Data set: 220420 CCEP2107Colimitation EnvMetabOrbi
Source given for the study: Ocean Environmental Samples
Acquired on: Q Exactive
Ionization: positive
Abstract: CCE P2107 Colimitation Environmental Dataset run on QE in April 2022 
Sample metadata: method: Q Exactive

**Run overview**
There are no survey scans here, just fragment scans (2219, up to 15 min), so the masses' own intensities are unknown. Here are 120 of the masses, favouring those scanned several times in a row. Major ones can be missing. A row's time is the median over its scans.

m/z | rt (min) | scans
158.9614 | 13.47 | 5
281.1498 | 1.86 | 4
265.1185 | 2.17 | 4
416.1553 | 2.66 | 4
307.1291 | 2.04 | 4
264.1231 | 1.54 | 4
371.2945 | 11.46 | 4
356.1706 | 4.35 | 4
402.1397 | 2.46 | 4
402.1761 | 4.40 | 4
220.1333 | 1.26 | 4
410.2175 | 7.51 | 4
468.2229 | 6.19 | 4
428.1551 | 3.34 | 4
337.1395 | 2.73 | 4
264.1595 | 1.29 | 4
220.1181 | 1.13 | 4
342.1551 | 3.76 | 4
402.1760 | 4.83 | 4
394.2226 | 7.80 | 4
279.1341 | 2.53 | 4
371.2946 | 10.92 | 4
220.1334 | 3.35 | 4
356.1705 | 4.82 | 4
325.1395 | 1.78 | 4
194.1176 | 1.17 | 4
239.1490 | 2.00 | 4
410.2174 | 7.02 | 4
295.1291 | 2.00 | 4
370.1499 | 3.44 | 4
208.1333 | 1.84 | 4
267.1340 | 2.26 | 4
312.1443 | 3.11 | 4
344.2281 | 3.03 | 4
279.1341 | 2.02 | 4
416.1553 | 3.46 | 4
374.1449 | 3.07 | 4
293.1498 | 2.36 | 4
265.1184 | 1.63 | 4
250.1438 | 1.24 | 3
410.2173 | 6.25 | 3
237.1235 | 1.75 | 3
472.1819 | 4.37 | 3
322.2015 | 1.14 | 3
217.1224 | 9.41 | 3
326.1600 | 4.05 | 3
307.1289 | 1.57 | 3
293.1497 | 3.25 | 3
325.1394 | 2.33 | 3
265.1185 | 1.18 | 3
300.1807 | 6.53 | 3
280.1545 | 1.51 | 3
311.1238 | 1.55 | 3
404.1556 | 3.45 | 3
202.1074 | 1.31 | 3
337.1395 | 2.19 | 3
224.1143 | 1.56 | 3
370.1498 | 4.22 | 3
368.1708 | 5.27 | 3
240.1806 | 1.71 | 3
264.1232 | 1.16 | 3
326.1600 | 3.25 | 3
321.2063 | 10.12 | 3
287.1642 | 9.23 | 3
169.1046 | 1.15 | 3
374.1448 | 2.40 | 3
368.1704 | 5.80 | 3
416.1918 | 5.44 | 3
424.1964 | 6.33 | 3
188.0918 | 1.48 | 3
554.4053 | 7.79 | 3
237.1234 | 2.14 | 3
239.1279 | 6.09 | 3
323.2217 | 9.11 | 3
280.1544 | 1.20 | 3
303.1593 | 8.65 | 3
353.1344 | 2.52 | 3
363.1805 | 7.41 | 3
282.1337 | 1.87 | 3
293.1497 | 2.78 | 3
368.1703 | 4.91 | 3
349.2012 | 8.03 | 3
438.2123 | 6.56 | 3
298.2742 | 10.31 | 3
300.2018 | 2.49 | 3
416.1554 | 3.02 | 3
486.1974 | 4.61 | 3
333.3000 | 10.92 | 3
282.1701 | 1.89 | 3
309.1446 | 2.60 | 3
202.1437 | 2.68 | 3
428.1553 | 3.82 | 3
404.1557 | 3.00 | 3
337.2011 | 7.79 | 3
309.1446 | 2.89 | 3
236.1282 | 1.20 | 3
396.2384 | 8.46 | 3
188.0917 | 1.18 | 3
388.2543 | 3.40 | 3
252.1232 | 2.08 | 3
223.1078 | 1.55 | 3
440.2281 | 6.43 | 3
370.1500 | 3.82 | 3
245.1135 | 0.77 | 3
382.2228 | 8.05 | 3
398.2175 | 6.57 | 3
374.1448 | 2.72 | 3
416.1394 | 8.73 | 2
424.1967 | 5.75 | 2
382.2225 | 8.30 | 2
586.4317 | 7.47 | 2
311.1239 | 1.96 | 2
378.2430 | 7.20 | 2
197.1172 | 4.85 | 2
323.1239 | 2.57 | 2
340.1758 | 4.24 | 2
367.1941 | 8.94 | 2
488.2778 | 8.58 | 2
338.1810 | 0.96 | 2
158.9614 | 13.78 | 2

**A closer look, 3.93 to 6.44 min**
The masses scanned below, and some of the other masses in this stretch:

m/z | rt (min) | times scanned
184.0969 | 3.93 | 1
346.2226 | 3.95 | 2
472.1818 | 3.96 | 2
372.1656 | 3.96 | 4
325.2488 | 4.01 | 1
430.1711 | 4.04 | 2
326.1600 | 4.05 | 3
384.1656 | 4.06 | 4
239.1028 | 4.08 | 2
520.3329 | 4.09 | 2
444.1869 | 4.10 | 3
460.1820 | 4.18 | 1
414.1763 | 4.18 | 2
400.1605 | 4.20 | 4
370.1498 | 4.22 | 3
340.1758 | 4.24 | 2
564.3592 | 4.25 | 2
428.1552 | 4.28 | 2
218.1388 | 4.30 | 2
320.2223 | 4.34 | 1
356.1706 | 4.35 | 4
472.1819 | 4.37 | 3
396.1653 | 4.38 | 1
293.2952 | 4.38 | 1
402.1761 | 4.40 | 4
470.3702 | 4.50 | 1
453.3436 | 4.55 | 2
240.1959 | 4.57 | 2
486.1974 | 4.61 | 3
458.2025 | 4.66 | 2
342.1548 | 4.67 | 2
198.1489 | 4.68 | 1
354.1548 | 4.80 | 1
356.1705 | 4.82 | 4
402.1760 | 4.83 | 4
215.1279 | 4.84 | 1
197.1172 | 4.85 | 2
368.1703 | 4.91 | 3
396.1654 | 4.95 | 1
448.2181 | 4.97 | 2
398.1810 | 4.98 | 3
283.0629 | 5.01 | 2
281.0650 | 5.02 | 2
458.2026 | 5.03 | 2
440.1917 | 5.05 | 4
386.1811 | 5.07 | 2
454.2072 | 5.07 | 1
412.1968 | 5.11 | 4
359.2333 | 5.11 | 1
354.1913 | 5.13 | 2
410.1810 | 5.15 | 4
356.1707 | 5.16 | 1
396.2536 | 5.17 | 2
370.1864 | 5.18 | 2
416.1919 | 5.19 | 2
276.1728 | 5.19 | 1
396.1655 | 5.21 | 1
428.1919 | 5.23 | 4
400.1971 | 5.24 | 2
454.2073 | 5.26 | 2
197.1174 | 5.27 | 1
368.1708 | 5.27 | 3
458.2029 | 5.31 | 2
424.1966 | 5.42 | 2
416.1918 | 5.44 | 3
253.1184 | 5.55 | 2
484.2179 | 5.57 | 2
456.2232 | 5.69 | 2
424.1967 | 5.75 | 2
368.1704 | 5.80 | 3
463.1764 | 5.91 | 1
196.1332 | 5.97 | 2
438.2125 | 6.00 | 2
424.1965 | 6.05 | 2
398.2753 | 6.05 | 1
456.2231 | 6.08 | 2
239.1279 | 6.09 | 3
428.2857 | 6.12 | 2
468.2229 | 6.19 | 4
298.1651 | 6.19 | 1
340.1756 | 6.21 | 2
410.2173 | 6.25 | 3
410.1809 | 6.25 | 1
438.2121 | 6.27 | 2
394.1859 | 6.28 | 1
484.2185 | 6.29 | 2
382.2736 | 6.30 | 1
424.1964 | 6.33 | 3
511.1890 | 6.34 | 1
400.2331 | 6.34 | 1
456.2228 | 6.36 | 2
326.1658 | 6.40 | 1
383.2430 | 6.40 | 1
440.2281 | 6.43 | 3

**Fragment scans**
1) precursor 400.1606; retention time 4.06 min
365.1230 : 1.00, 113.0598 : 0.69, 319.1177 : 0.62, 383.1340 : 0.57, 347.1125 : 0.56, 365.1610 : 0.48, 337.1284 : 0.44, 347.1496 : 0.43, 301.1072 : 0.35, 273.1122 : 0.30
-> Likely formula C18H22O9 ([M+NH4]+, ion C18H26NO9+). Confidence 0.98.
Annotated peaks: m/z 113.0598 C6H9O2+; m/z 273.1122 C16H17O4+; m/z 301.1072 C17H17O5+; m/z 319.1177 C17H19O6+; m/z 337.1284 C17H21O7+ (CH5NO2 lost); m/z 347.1125 C18H19O7+ (2 H2O + NH3 lost); m/z 365.1230 C18H21O8+ (H2O + NH3 lost); m/z 383.1340 C18H23O9+ (NH3 lost)

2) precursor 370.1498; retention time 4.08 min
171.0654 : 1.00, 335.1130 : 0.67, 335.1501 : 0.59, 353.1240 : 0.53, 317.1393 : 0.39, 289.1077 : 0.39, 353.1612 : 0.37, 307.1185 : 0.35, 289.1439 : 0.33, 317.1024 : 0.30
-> Likely formula C17H20O8 ([M+NH4]+, ion C17H24NO8+). Confidence 0.98.
Annotated peaks: m/z 171.0654 C8H11O4+ (C9H13NO4 lost); m/z 289.1077 C16H17O5+; m/z 307.1185 C16H19O6+ (CH5NO2 lost); m/z 317.1024 C17H17O6+ (2 H2O + NH3 lost); m/z 335.1130 C17H19O7+ (H2O + NH3 lost); m/z 353.1240 C17H21O8+ (NH3 lost)

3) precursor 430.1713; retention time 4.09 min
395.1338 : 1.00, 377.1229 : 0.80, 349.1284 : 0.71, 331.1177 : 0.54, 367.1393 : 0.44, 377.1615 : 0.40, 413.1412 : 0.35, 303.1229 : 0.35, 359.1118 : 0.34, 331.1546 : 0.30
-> Likely formula C19H24O10 ([M+NH4]+, ion C19H28NO10+). Confidence 0.97.
Annotated peaks: m/z 303.1229 C17H19O5+; m/z 331.1177 C18H19O6+; m/z 349.1284 C18H21O7+; m/z 367.1393 C18H23O8+ (CH5NO2 lost); m/z 377.1229 C19H21O8+ (2 H2O + NH3 lost); m/z 395.1338 C19H23O9+ (H2O + NH3 lost)

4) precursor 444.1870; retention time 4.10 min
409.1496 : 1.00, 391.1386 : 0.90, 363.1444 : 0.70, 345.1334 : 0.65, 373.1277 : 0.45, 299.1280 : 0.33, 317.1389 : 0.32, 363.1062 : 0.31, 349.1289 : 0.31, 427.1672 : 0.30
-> Likely formula C20H26O10 ([M+NH4]+, ion C20H30NO10+). Confidence 0.97.
Annotated peaks: m/z 299.1280 C18H19O4+; m/z 317.1389 C18H21O5+; m/z 345.1334 C19H21O6+; m/z 349.1289 C18H21O7+; m/z 363.1444 C19H23O7+; m/z 373.1277 C20H21O7+; m/z 391.1386 C20H23O8+ (2 H2O + NH3 lost); m/z 409.1496 C20H25O9+ (H2O + NH3 lost)

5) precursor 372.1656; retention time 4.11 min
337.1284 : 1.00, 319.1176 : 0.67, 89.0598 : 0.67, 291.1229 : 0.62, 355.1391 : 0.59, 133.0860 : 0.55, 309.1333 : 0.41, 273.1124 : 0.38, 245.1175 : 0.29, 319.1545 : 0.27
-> Likely formula C17H22O8 ([M+NH4]+, ion C17H26NO8+). Confidence 0.99.
Annotated peaks: m/z 89.0598 C4H9O2+; m/z 245.1175 C15H17O3+; m/z 273.1124 C16H17O4+; m/z 291.1229 C16H19O5+; m/z 309.1333 C16H21O6+ (CH5NO2 lost); m/z 319.1176 C17H19O6+ (2 H2O + NH3 lost); m/z 337.1284 C17H21O7+ (H2O + NH3 lost); m/z 355.1391 C17H23O8+ (NH3 lost)

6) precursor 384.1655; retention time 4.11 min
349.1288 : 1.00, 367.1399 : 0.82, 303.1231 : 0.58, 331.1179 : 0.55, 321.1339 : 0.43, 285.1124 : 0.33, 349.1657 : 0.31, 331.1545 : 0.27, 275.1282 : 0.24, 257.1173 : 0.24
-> Ion formula C18H26NO8+; adduct and structure open. Confidence 1.00.
Annotated peaks: m/z 257.1173 C16H17O3+; m/z 275.1282 C16H19O4+ (C2H7NO4 lost); m/z 285.1124 C17H17O4+; m/z 303.1231 C17H19O5+; m/z 321.1339 C17H21O6+ (CH5NO2 lost); m/z 331.1179 C18H19O6+ (2 H2O + NH3 lost); m/z 349.1288 C18H21O7+ (H2O + NH3 lost); m/z 367.1399 C18H23O8+ (NH3 lost)

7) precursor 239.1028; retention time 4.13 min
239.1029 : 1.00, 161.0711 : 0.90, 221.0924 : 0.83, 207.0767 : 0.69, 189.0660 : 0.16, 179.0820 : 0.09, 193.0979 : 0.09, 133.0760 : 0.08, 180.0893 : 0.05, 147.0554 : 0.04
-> Likely formula C11H14N2O4 ([M+H]+, ion C11H15N2O4+). Confidence 0.99.
Chance of each structure for C11H14N2O4 [M+H]+: 3-[5-(3-methoxy-3-oxopropyl)pyrazin-2-yl]propanoic acid, COC(=O)CCc1cnc(CCC(=O)O)cn1 (0.18); other (0.82)
Annotated peaks: m/z 133.0760 C8H9N2+ (C3H6O4 lost); m/z 147.0554 C8H7N2O+ (C3H8O3 lost); m/z 161.0711 C9H9N2O+ (C2H6O3 lost); m/z 179.0820 C9H11N2O2+ (C2H4O2 lost); m/z 189.0660 C10H9N2O2+; m/z 193.0979 C10H13N2O2+ (CH2O2 lost); m/z 207.0767 C10H11N2O3+ (CH4O lost); m/z 221.0924 C11H13N2O3+ (H2O lost); m/z 239.1029 precursor

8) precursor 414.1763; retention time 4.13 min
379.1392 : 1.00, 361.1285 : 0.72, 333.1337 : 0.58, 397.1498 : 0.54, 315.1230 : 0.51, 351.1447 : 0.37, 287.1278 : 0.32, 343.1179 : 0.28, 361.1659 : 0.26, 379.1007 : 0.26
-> Likely formula C19H24O9 ([M+NH4]+, ion C19H28NO9+). Confidence 0.99.
Annotated peaks: m/z 287.1278 C17H19O4+; m/z 315.1230 C18H19O5+; m/z 333.1337 C18H21O6+; m/z 343.1179 C19H19O6+; m/z 351.1447 C18H23O7+ (CH5NO2 lost); m/z 361.1285 C19H21O7+ (2 H2O + NH3 lost); m/z 379.1392 C19H23O8+ (H2O + NH3 lost); m/z 397.1498 C19H25O9+ (NH3 lost)

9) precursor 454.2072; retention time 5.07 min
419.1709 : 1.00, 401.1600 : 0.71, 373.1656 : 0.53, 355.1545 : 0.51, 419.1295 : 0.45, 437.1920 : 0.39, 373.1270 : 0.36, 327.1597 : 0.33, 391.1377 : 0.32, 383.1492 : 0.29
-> Likely formula C22H28O9 ([M+NH4]+, ion C22H32NO9+). Confidence 0.95. Class: Prenol lipids.
Annotated peaks: m/z 327.1597 C20H23O4+; m/z 355.1545 C21H23O5+; m/z 373.1656 C21H25O6+; m/z 383.1492 C22H23O6+; m/z 401.1600 C22H25O7+ (2 H2O + NH3 lost); m/z 419.1709 C22H27O8+ (H2O + NH3 lost)

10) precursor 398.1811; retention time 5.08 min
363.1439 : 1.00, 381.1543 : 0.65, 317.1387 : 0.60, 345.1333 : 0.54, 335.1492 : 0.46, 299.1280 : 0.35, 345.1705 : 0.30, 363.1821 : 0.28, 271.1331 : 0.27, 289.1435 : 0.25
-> Likely formula C19H24O8 ([M+NH4]+, ion C19H28NO8+). Confidence 0.99.
Annotated peaks: m/z 271.1331 C17H19O3+; m/z 289.1435 C17H21O4+ (C2H7NO4 lost); m/z 299.1280 C18H19O4+; m/z 317.1387 C18H21O5+; m/z 335.1492 C18H23O6+ (CH5NO2 lost); m/z 345.1333 C19H21O6+ (2 H2O + NH3 lost); m/z 363.1439 C19H23O7+ (H2O + NH3 lost); m/z 381.1543 C19H25O8+ (NH3 lost)

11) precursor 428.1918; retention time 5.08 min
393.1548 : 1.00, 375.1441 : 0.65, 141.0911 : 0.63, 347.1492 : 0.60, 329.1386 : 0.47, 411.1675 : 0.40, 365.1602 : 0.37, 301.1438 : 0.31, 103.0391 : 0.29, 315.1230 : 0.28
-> Likely formula C20H26O9 ([M+NH4]+, ion C20H30NO9+). Confidence 0.98.
Annotated peaks: m/z 103.0391 C4H7O3+; m/z 141.0911 C8H13O2+; m/z 301.1438 C18H21O4+; m/z 315.1230 C18H19O5+; m/z 329.1386 C19H21O5+; m/z 347.1492 C19H23O6+; m/z 365.1602 C19H25O7+ (CH5NO2 lost); m/z 375.1441 C20H23O7+ (2 H2O + NH3 lost); m/z 393.1548 C20H25O8+ (H2O + NH3 lost)

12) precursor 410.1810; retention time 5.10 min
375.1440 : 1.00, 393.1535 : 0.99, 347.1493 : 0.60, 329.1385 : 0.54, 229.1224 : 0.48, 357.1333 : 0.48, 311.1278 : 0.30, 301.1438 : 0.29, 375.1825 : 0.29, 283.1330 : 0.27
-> Likely formula C20H24O8 ([M+NH4]+, ion C20H28NO8+). Confidence 0.96.
Annotated peaks: m/z 229.1224 C15H17O2+ (C5H11NO6 lost); m/z 283.1330 C18H19O3+; m/z 301.1438 C18H21O4+ (C2H7NO4 lost); m/z 311.1278 C19H19O4+; m/z 329.1385 C19H21O5+; m/z 347.1493 C19H23O6+ (CH5NO2 lost); m/z 357.1333 C20H21O6+ (2 H2O + NH3 lost); m/z 375.1440 C20H23O7+ (H2O + NH3 lost)

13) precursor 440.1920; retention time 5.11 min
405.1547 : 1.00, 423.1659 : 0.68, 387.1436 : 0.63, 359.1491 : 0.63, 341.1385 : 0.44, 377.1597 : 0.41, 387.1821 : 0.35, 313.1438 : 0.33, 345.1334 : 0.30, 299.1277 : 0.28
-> Likely formula C21H26O9 ([M+NH4]+, ion C21H30NO9+). Confidence 0.98.
Annotated peaks: m/z 299.1277 C18H19O4+; m/z 313.1438 C19H21O4+; m/z 341.1385 C20H21O5+; m/z 345.1334 C19H21O6+; m/z 359.1491 C20H23O6+; m/z 377.1597 C20H25O7+ (CH5NO2 lost); m/z 387.1436 C21H23O7+ (2 H2O + NH3 lost); m/z 405.1547 C21H25O8+ (H2O + NH3 lost); m/z 423.1659 C21H27O9+ (NH3 lost)

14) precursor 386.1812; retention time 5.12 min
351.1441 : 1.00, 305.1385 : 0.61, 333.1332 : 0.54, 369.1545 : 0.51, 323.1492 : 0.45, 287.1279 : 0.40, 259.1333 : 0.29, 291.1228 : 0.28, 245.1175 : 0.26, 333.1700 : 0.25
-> Likely formula C18H24O8 ([M+NH4]+, ion C18H28NO8+). Confidence 0.99.
Annotated peaks: m/z 245.1175 C15H17O3+; m/z 259.1333 C16H19O3+; m/z 287.1279 C17H19O4+; m/z 291.1228 C16H19O5+; m/z 305.1385 C17H21O5+; m/z 323.1492 C17H23O6+ (CH5NO2 lost); m/z 333.1332 C18H21O6+ (2 H2O + NH3 lost); m/z 351.1441 C18H23O7+ (H2O + NH3 lost); m/z 369.1545 C18H25O8+ (NH3 lost)

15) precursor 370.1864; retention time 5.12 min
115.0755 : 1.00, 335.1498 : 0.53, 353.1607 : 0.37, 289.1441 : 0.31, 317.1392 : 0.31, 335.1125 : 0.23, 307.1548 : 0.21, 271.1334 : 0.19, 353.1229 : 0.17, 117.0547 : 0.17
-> Likely formula C18H24O7 ([M+NH4]+, ion C18H28NO7+). Confidence 0.99.
Annotated peaks: m/z 115.0755 C6H11O2+; m/z 117.0547 C5H9O3+; m/z 271.1334 C17H19O3+; m/z 289.1441 C17H21O4+; m/z 307.1548 C17H23O5+ (CH5NO2 lost); m/z 317.1392 C18H21O5+ (2 H2O + NH3 lost); m/z 335.1498 C18H23O6+ (H2O + NH3 lost); m/z 353.1607 C18H25O7+ (NH3 lost)

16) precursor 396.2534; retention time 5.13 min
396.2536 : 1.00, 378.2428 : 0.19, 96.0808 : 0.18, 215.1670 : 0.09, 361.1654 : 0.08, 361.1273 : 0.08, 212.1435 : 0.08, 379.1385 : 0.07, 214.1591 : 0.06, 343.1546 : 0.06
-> Ion formula C25H34NO3+; adduct and structure open. Confidence 0.98.
Annotated peaks: m/z 96.0808 C6H10N+; m/z 212.1435 C15H18N+ (C10H16O3 lost); m/z 214.1591 C15H20N+ (C10H14O3 lost); m/z 215.1670 C15H21N+•; m/z 378.2428 C25H32NO2+ (H2O lost); m/z 396.2536 precursor

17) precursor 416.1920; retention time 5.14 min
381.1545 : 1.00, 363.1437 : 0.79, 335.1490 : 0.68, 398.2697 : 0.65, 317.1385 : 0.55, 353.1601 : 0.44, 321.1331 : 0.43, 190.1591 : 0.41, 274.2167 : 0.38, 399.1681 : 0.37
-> Ion formula C19H30NO9+; adduct and structure open. Confidence 1.00.
Annotated peaks: m/z 190.1591 C13H20N+; m/z 317.1385 C18H21O5+; m/z 321.1331 C17H21O6+; m/z 335.1490 C18H23O6+; m/z 353.1601 C18H25O7+ (CH5NO2 lost); m/z 363.1437 C19H23O7+ (2 H2O + NH3 lost); m/z 381.1545 C19H25O8+ (H2O + NH3 lost)

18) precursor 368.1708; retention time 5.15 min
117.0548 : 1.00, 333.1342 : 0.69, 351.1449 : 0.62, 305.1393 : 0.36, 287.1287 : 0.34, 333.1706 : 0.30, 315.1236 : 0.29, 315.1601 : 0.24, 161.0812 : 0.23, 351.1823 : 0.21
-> Ion formula C18H26NO7+; adduct and structure open. Confidence 1.00.
Annotated peaks: m/z 117.0548 C5H9O3+; m/z 161.0812 C7H13O4+; m/z 287.1287 C17H19O4+; m/z 305.1393 C17H21O5+ (CH5NO2 lost); m/z 315.1236 C18H19O5+ (2 H2O + NH3 lost); m/z 333.1342 C18H21O6+ (H2O + NH3 lost); m/z 351.1449 C18H23O7+ (NH3 lost)

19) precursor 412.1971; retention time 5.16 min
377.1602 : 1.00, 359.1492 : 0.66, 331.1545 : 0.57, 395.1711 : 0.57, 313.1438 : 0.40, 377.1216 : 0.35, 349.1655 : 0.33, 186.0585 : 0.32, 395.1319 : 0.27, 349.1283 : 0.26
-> Ion formula C20H30NO8+; adduct and structure open. Confidence 1.00.
Annotated peaks: m/z 313.1438 C19H21O4+; m/z 331.1545 C19H23O5+; m/z 349.1283 C18H21O7+; m/z 349.1655 C19H25O6+ (CH5NO2 lost); m/z 359.1492 C20H23O6+ (2 H2O + NH3 lost); m/z 377.1602 C20H25O7+ (H2O + NH3 lost); m/z 395.1711 C20H27O8+ (NH3 lost)

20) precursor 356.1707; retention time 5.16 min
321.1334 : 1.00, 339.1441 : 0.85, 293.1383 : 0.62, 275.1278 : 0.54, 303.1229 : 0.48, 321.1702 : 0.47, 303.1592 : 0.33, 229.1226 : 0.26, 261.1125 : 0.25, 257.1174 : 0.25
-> Ion formula C17H26NO7+; adduct and structure open. Confidence 1.00.
Annotated peaks: m/z 229.1226 C15H17O2+; m/z 257.1174 C16H17O3+; m/z 261.1125 C15H17O4+; m/z 275.1278 C16H19O4+; m/z 293.1383 C16H21O5+ (CH5NO2 lost); m/z 303.1229 C17H19O5+ (2 H2O + NH3 lost); m/z 321.1334 C17H21O6+ (H2O + NH3 lost); m/z 339.1441 C17H23O7+ (NH3 lost)

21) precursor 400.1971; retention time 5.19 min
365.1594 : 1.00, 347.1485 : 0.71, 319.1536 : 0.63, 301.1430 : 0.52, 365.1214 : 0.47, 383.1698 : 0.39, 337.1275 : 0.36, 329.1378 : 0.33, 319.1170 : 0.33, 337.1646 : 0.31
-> Likely formula C19H26O8 ([M+NH4]+, ion C19H30NO8+). Confidence 0.99.
Annotated peaks: m/z 301.1430 C18H21O4+; m/z 319.1170 C17H19O6+; m/z 319.1536 C18H23O5+; m/z 329.1378 C19H21O5+; m/z 337.1646 C18H25O6+ (CH5NO2 lost); m/z 347.1485 C19H23O6+ (2 H2O + NH3 lost); m/z 365.1594 C19H25O7+ (H2O + NH3 lost); m/z 383.1698 C19H27O8+ (NH3 lost)

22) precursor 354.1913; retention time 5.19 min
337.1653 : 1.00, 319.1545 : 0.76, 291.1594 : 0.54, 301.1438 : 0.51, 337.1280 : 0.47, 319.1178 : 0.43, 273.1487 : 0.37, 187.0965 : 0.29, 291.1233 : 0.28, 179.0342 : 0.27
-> Likely formula C18H24O6 ([M+NH4]+, ion C18H28NO6+). Confidence 0.97.
Annotated peaks: m/z 179.0342 C9H7O4+ (C9H21NO2 lost); m/z 187.0965 C9H15O4+ (C9H13NO2 lost); m/z 273.1487 C17H21O3+; m/z 291.1233 C16H19O5+; m/z 291.1594 C17H23O4+ (CH5NO2 lost); m/z 301.1438 C18H21O4+ (2 H2O + NH3 lost); m/z 319.1545 C18H23O5+ (H2O + NH3 lost); m/z 337.1653 C18H25O6+ (NH3 lost)

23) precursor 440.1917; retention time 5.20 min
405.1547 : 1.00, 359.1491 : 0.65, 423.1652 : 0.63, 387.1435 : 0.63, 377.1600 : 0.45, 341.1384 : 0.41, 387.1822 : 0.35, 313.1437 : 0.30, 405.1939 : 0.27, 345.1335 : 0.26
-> Likely formula C21H26O9 ([M+NH4]+, ion C21H30NO9+). Confidence 0.99.
Annotated peaks: m/z 313.1437 C19H21O4+; m/z 341.1384 C20H21O5+; m/z 345.1335 C19H21O6+; m/z 359.1491 C20H23O6+; m/z 377.1600 C20H25O7+ (CH5NO2 lost); m/z 387.1435 C21H23O7+ (2 H2O + NH3 lost); m/z 405.1547 C21H25O8+ (H2O + NH3 lost); m/z 423.1652 C21H27O9+ (NH3 lost)

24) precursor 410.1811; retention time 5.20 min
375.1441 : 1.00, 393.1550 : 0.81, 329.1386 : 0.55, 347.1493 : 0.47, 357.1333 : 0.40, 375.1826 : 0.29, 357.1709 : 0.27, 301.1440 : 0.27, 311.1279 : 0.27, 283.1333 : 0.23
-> Ion formula C20H28NO8+; adduct and structure open. Confidence 1.00.
Annotated peaks: m/z 283.1333 C18H19O3+; m/z 301.1440 C18H21O4+ (C2H7NO4 lost); m/z 311.1279 C19H19O4+; m/z 329.1386 C19H21O5+; m/z 347.1493 C19H23O6+ (CH5NO2 lost); m/z 357.1333 C20H21O6+ (2 H2O + NH3 lost); m/z 375.1441 C20H23O7+ (H2O + NH3 lost); m/z 393.1550 C20H25O8+ (NH3 lost)

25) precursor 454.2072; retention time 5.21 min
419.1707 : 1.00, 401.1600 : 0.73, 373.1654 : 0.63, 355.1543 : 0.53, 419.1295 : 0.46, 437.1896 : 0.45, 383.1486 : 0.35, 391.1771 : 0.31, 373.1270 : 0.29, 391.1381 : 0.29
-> Likely formula C22H28O9 ([M+NH4]+, ion C22H32NO9+). Confidence 0.96. Class: Prenol lipids.
Annotated peaks: m/z 355.1543 C21H23O5+; m/z 373.1654 C21H25O6+; m/z 383.1486 C22H23O6+; m/z 391.1381 C20H23O8+; m/z 401.1600 C22H25O7+ (2 H2O + NH3 lost); m/z 419.1707 C22H27O8+ (H2O + NH3 lost)

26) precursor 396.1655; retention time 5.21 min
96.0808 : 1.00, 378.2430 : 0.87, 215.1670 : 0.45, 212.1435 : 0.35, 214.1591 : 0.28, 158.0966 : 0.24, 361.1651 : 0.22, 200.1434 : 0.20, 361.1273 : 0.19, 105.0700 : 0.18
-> Ion formula C19H26NO8+; adduct and structure open. Confidence 0.97.
Annotated peaks: m/z 105.0700 C8H9+; m/z 158.0966 C11H12N+; m/z 200.1434 C14H18N+ (C5H8O8 lost); m/z 212.1435 C15H18N+ (C4H8O8 lost); m/z 214.1591 C15H20N+ (C4H6O8 lost); m/z 215.1670 C15H21N+•

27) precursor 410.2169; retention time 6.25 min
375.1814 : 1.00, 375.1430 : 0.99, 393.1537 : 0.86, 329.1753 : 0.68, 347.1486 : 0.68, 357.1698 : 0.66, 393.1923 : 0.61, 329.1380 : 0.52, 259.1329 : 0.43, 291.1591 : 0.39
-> No formula scored well. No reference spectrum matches.

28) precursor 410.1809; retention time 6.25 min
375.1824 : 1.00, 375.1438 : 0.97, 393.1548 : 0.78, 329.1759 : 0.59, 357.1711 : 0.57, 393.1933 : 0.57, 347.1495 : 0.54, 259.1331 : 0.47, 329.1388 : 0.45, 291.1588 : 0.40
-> Likely formula C20H24O8 ([M+NH4]+, ion C20H28NO8+). Confidence 0.92.
Annotated peaks: m/z 259.1331 C16H19O3+ (C4H9NO5 lost); m/z 291.1588 C17H23O4+ (C3H5NO4 lost); m/z 329.1388 C19H21O5+; m/z 347.1495 C19H23O6+ (CH5NO2 lost); m/z 375.1438 C20H23O7+ (H2O + NH3 lost); m/z 393.1548 C20H25O8+ (NH3 lost)

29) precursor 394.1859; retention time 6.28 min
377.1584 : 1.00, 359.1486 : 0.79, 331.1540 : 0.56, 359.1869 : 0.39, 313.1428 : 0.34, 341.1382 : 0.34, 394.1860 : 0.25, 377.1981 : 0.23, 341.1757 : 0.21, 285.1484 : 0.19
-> Likely formula C20H24O7 ([M+NH4]+, ion C20H28NO7+). Confidence 0.98.
Annotated peaks: m/z 285.1484 C18H21O3+ (C2H7NO4 lost); m/z 313.1428 C19H21O4+; m/z 331.1540 C19H23O5+ (CH5NO2 lost); m/z 341.1382 C20H21O5+ (2 H2O + NH3 lost); m/z 359.1486 C20H23O6+ (H2O + NH3 lost); m/z 394.1860 precursor

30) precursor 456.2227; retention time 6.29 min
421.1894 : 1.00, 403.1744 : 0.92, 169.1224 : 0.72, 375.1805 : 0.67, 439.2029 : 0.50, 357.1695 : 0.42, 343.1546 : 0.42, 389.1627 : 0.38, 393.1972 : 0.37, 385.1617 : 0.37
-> Likely formula C22H30O9 ([M+NH4]+, ion C22H34NO9+). Confidence 0.97.
Annotated peaks: m/z 169.1224 C10H17O2+; m/z 343.1546 C20H23O5+; m/z 357.1695 C21H25O5+; m/z 375.1805 C21H27O6+; m/z 403.1744 C22H27O7+ (2 H2O + NH3 lost)

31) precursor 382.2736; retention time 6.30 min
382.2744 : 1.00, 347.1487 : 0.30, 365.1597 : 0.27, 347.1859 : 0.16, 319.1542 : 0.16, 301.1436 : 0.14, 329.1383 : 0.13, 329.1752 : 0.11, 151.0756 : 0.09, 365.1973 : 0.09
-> Small ions: 151.0756 C9H11O2+. No formula scored well. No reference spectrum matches.

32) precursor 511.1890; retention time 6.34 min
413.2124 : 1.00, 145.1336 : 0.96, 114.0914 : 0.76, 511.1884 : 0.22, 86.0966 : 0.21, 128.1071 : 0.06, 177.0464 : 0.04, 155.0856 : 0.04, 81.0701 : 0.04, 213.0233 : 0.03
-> Losses from the precursor: H3PO4 to 413.2124. Small ions: 145.1336 C7H17N2O+, 128.1071 C7H14NO+, 114.0914 C6H12NO+, 86.0966 C5H12N+. Often a marker: 86.0966 (leucine or isoleucine immonium); isomers are possible. No formula scored well. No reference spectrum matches.

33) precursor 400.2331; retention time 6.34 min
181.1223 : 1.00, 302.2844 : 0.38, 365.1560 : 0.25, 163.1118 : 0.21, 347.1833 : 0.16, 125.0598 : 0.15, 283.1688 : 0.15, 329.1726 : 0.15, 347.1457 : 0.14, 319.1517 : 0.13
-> Likely formula C20H30O7 ([M+NH4]+, ion C20H34NO7+). This scan alone may not settle the call. Confidence 0.70.
Annotated peaks: m/z 125.0598 C7H9O2+; m/z 163.1118 C11H15O+; m/z 181.1223 C11H17O2+; m/z 283.1688 C19H23O2+

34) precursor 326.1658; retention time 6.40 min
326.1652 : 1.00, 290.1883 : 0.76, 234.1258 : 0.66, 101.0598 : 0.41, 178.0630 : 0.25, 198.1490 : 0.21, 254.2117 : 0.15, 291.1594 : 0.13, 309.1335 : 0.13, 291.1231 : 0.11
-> Losses from the precursor: HCl to 290.1883. Small ions: 101.0598 C5H9O2+. No formula scored well. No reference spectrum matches.

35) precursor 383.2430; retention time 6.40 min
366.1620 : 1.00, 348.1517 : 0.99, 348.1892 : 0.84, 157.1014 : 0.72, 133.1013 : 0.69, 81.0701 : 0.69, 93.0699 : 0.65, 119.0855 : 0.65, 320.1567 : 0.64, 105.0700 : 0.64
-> Likely formula C21H34O6 ([M+H]+, ion C21H35O6+). Confidence 0.85.
Annotated peaks: m/z 81.0701 C6H9+; m/z 93.0699 C7H9+; m/z 105.0700 C8H9+; m/z 119.0855 C9H11+; m/z 157.1014 C12H13+

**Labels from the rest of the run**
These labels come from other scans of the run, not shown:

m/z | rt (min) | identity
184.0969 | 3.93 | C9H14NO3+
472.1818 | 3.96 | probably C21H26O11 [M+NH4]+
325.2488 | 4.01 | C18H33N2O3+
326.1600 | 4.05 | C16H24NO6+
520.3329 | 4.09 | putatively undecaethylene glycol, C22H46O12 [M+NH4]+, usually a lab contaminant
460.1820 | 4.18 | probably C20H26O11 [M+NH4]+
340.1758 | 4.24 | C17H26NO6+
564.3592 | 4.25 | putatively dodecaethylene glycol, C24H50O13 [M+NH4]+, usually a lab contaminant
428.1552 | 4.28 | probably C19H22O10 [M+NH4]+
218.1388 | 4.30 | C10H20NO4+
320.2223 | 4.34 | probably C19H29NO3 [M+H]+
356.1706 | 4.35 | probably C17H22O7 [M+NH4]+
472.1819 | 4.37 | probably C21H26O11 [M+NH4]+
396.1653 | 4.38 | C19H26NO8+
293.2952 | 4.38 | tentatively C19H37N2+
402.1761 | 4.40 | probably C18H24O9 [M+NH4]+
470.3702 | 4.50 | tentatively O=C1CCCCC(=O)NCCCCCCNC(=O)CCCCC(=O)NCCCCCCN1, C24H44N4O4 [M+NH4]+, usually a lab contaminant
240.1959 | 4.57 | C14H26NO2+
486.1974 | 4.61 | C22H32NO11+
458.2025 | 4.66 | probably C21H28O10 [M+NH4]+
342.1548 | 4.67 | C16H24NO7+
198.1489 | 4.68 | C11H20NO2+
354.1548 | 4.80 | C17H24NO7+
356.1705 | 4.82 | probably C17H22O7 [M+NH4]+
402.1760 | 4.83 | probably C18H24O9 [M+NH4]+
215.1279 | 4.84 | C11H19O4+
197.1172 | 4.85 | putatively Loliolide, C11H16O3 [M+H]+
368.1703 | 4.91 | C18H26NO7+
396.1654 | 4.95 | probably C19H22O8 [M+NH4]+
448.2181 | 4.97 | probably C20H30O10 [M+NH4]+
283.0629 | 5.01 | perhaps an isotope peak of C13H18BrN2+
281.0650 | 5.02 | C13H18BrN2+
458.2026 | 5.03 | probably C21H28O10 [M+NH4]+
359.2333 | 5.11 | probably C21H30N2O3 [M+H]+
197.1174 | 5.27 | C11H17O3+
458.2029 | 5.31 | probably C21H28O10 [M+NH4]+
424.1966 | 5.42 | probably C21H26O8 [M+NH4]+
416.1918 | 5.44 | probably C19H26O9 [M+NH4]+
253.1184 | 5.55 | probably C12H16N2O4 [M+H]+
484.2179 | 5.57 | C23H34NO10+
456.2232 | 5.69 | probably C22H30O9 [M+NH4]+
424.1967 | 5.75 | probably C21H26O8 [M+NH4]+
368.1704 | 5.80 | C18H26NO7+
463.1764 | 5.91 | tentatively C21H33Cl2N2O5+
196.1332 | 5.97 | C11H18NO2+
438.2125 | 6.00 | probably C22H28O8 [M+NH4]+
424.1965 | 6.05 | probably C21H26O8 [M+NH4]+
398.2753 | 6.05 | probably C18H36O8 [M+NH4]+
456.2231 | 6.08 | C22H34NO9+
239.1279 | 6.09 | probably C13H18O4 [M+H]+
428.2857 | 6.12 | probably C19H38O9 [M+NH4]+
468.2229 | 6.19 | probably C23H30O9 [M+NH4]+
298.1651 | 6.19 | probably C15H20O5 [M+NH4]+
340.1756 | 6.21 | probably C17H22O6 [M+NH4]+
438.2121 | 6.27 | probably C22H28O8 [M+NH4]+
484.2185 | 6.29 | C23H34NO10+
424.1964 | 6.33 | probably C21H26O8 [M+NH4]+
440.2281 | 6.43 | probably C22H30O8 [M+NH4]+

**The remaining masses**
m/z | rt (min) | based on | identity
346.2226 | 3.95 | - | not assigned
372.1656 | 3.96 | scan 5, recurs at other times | probably C17H22O8 [M+NH4]+ (perhaps background, or a peak's tail)
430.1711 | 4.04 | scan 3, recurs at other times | probably C19H24O10 [M+NH4]+ (perhaps background, or a peak's tail)
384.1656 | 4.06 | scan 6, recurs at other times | C18H26NO8+ (perhaps background, or a peak's tail)
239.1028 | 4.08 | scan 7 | probably C11H14N2O4 [M+H]+
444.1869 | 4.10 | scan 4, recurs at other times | probably C20H26O10 [M+NH4]+ (perhaps background, or a peak's tail)
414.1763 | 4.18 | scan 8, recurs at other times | probably C19H24O9 [M+NH4]+ (perhaps background, or a peak's tail)
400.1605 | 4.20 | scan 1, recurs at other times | probably C18H22O9 [M+NH4]+ (perhaps background, or a peak's tail)
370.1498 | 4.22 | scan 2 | probably C17H20O8 [M+NH4]+
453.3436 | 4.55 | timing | probably [M+H]+ of the molecule that gives 470.3702 (tentatively O=C1CCCCC(=O)NCCCCCCNC(=O)CCCCC(=O)NCCCCCCN1), usually a lab contaminant
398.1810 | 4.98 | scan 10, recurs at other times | probably C19H24O8 [M+NH4]+ (perhaps background, or a peak's tail)
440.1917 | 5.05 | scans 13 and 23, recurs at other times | probably C21H26O9 [M+NH4]+ (perhaps background, or a peak's tail)
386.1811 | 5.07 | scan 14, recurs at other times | probably C18H24O8 [M+NH4]+ (perhaps background, or a peak's tail)
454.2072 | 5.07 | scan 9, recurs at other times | probably C22H28O9 [M+NH4]+ (perhaps background, or a peak's tail)
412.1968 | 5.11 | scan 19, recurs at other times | C20H30NO8+ (perhaps background, or a peak's tail)
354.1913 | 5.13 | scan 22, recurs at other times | probably C18H24O6 [M+NH4]+ (perhaps background, or a peak's tail)
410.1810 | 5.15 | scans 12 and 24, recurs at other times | probably C20H24O8 [M+NH4]+ (perhaps background, or a peak's tail)
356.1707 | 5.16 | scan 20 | C17H26NO7+
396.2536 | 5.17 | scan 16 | C25H34NO3+
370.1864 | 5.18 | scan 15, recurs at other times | probably C18H24O7 [M+NH4]+ (perhaps background, or a peak's tail)
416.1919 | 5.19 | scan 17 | C19H30NO9+
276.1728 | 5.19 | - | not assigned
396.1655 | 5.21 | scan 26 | C19H26NO8+
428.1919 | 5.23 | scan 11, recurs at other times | probably C20H26O9 [M+NH4]+ (perhaps background, or a peak's tail)
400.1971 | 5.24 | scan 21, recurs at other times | probably C19H26O8 [M+NH4]+ (perhaps background, or a peak's tail)
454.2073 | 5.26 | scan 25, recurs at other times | probably C22H28O9 [M+NH4]+ (perhaps background, or a peak's tail)
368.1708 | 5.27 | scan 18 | C18H26NO7+
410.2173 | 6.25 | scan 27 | not assigned
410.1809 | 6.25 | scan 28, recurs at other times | probably C20H24O8 [M+NH4]+ (perhaps background, or a peak's tail)
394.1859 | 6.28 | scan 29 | probably C20H24O7 [M+NH4]+
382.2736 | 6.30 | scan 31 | not assigned
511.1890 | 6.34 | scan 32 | not assigned
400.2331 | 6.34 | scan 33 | probably C20H30O7 [M+NH4]+
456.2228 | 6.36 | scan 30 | probably C22H30O9 [M+NH4]+
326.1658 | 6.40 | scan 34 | not assigned
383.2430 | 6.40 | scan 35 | probably C21H34O6 [M+H]+

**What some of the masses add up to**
- At 4.50 min, 2 masses probably come from one molecule, tentatively O=C1CCCCC(=O)NCCCCCCNC(=O)CCCCC(=O)NCCCCCCN1 (C24H44N4O4), usually a lab contaminant: 470.3702 [M+NH4]+ and 453.3436 [M+H]+.